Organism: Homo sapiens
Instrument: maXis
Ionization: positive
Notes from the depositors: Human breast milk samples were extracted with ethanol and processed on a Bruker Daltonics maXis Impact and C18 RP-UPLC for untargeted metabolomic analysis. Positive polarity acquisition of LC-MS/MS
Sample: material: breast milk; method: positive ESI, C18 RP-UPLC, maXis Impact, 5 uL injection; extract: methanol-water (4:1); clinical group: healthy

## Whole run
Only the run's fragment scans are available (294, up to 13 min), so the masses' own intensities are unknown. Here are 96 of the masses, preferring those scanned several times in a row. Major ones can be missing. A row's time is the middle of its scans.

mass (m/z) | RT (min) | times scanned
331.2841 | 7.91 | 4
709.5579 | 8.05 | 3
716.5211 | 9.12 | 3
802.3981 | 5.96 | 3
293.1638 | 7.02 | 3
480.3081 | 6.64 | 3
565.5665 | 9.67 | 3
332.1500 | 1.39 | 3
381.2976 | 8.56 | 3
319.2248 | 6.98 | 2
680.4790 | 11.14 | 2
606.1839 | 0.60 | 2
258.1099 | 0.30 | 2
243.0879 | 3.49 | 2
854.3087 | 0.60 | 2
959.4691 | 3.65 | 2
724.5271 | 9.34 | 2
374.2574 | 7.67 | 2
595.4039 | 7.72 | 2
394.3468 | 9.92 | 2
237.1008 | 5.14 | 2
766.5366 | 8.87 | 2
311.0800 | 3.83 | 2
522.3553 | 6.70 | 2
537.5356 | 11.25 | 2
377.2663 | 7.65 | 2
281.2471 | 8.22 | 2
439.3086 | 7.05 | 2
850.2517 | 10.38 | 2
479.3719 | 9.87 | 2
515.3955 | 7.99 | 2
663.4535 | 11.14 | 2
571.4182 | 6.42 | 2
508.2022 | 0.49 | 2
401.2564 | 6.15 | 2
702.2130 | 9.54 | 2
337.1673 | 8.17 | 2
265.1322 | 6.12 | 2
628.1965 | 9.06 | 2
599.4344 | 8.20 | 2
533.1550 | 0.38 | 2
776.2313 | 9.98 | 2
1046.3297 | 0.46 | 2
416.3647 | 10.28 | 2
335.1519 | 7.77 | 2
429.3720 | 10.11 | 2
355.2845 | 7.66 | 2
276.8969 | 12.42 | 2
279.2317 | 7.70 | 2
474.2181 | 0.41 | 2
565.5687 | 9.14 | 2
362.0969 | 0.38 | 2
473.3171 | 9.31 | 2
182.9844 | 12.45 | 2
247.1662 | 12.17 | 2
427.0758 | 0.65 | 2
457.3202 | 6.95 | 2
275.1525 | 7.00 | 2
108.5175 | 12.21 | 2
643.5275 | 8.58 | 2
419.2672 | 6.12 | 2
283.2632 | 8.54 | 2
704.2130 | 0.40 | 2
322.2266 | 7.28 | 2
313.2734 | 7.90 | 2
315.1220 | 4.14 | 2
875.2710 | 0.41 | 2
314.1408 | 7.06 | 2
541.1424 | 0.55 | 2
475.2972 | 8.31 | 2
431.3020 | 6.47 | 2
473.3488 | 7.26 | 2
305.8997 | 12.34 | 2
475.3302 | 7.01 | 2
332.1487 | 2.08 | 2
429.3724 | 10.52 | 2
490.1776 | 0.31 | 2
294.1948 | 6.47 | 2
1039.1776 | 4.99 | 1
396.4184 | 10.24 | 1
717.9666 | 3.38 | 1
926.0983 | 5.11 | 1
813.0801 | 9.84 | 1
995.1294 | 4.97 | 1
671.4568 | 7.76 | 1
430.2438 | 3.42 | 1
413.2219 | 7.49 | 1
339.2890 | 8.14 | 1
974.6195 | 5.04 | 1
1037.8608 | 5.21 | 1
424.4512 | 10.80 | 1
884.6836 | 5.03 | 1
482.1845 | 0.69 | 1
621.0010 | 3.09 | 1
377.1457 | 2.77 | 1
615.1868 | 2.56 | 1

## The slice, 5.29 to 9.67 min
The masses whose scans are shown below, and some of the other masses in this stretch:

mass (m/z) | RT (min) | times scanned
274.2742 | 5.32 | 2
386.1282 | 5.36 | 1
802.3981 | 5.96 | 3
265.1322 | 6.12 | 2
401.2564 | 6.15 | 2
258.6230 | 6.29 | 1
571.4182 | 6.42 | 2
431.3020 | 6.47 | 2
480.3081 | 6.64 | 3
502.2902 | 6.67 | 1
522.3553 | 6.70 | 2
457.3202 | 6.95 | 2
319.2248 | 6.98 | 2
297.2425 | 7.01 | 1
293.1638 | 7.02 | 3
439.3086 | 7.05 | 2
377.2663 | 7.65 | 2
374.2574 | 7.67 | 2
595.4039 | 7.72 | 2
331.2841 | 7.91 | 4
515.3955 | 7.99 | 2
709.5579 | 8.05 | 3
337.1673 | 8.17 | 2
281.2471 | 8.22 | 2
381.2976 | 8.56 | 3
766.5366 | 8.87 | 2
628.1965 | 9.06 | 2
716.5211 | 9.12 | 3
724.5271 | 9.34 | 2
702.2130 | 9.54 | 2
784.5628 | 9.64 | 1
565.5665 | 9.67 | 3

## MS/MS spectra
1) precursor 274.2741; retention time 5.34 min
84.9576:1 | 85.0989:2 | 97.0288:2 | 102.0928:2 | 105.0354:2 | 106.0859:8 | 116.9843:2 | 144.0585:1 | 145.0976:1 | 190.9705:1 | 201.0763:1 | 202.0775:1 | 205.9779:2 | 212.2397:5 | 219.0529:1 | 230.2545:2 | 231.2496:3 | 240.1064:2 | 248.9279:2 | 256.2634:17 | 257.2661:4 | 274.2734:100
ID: Ion C16H36NO2+, likely [M+H]+ of C16H35NO2; structure open.

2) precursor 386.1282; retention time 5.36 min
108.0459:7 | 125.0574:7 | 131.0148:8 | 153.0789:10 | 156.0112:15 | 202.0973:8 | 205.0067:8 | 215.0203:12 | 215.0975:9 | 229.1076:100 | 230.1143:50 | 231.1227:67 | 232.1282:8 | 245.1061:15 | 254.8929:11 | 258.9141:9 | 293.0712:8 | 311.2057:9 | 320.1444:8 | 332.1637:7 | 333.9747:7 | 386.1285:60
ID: Ion C18H20N5O3S+, likely [M+H]+ of C18H19N5O3S; structure open.
Peak assignments:
153.0789: C8H11NO2+•
156.0112: C6H6NO2S+
202.0973: C11H12N3O+
205.0067: C9H5N2O2S+
229.1076: C12H13N4O+
230.1143: C12H14N4O+•
231.1227: C12H15N4O+
386.1285: precursor

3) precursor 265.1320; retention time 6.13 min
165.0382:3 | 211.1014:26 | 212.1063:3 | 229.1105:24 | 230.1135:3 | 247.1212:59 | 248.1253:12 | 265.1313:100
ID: Best ion formula, uncertain: C17H17N2O+. This scan alone may not settle the call.

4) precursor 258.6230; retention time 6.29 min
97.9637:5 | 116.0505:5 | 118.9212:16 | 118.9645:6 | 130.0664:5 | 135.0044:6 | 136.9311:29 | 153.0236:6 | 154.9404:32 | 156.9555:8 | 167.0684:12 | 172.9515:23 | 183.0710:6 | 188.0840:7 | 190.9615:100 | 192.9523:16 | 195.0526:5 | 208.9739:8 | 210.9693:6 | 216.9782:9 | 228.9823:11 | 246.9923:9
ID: Reads as inorganic or metal-containing ion.

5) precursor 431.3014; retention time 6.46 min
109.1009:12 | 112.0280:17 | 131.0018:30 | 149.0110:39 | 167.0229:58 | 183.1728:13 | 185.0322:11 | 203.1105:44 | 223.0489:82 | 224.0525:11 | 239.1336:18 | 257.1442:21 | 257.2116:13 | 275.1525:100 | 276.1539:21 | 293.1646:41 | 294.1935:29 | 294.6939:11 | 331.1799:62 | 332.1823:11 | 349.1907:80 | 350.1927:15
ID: By mass alone: 109.1009 C8H13+.

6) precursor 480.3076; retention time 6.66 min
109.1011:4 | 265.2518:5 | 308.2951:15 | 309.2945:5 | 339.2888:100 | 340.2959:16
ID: [M+H]+ of LPE 18:1, C23H46NO7P (rule-based lipid annotation).
Peak assignments:
109.1011: C8H13+
265.2518: C18H33O+
308.2951: C20H38NO+
339.2888: C21H39O3+

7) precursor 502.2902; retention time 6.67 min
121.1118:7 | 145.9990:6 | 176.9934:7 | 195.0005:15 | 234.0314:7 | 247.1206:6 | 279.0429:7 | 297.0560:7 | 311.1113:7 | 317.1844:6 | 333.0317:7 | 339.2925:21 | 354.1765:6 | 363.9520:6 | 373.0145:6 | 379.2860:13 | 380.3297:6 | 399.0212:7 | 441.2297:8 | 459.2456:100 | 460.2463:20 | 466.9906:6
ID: Appears at about the same time as scan 6, and the two masses fit one molecule, C23H46NO7P, as [M+H]+ there and [M+Na]+ here. Probably LPE 18:1, C23H46NO7P, as [M+Na]+.
Peak assignments:
145.9990: C4H5NO3P+
317.1844: C14H31NaO4P+
459.2456: C21H41NaO7P+ loss of C2H5N

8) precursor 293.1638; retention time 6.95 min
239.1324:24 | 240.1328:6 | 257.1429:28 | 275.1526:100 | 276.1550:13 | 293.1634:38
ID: Losses from the precursor: H2O to 275.1526. Formula candidates: C19H21N2O+, score 0.72. The first would be C19H20N2O as [M+H]+.

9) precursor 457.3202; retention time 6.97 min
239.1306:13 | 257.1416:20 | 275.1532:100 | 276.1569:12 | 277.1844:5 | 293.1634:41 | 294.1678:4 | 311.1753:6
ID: Formula candidates: C23H45N4O3S+, score 0.15.

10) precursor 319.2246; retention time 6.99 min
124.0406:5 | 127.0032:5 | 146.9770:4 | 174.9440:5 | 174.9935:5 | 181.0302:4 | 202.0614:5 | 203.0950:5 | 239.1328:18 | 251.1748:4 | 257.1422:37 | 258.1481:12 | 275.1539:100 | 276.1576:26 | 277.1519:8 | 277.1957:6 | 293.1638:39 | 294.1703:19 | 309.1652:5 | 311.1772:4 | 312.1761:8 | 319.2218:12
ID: Ion formula C18H32NaO3+; adduct and structure open. Another ion of the same compound would help confirm this. Much of the strong signal is not assigned to this ion.

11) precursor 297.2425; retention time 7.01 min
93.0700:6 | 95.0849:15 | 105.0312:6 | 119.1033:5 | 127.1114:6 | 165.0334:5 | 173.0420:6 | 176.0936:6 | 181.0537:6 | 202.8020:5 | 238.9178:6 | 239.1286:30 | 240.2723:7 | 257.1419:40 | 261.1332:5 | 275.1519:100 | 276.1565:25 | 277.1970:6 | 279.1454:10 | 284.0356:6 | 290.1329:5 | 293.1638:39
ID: Best ion formula, uncertain: C18H33O3+. This scan alone may not settle the call. Much of the strong signal is not assigned to this ion.

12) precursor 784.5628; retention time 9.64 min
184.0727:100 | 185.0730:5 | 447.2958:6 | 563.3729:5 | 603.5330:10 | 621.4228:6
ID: [M]+ of C44H83NO6PS; probably arachidonoyl monothiophosphatidylcholine, CCCCCC=CCC=CCC=CCC=CCCCC(=O)SC(COCCCCCCCCCCCCCCCC)COP(=O)(O)OCC[N+](C)(C)C or a near isomer. This scan alone may not settle the call.
Peak assignments:
184.0727: C5H15NO4P+
621.4228: C36H62O6P+

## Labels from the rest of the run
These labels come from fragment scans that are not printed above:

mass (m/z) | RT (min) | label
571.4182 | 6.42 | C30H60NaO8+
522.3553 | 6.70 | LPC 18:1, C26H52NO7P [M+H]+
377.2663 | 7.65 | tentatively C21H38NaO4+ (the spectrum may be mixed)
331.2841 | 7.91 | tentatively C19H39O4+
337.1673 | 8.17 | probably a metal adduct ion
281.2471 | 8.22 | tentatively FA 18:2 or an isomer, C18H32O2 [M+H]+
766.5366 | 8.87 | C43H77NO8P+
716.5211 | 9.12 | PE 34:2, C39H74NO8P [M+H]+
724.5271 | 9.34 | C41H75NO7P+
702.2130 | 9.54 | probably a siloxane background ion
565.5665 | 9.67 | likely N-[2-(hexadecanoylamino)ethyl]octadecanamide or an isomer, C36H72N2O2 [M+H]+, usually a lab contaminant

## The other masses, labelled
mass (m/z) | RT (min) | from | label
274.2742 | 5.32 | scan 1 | probably C16H35NO2 [M+H]+
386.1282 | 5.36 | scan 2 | probably C18H19N5O3S [M+H]+
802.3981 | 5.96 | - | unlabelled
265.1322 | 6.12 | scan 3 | tentatively C17H17N2O+
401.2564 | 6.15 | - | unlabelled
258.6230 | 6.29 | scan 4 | probably an inorganic or metal-containing ion
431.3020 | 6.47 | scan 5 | unlabelled
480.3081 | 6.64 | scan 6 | LPE 18:1, C23H46NO7P [M+H]+
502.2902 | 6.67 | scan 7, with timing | probably [M+Na]+ of the molecule that gives 480.3081 (LPE 18:1)
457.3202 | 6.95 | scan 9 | unlabelled
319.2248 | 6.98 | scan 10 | probably C18H32NaO3+ (the spectrum may be mixed)
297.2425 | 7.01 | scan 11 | tentatively C18H33O3+ (the spectrum may be mixed)
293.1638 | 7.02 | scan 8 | unlabelled
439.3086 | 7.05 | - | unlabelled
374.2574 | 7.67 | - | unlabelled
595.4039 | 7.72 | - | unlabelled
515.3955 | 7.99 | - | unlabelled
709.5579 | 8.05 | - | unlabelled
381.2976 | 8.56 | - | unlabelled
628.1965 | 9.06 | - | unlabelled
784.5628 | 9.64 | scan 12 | likely arachidonoyl monothiophosphatidylcholine or an isomer, C44H83NO6PS [M]+

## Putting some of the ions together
- At 6.64 min, 2 masses probably come from one molecule, LPE 18:1 (C23H46NO7P): 480.3081 [M+H]+ and 502.2902 [M+Na]+.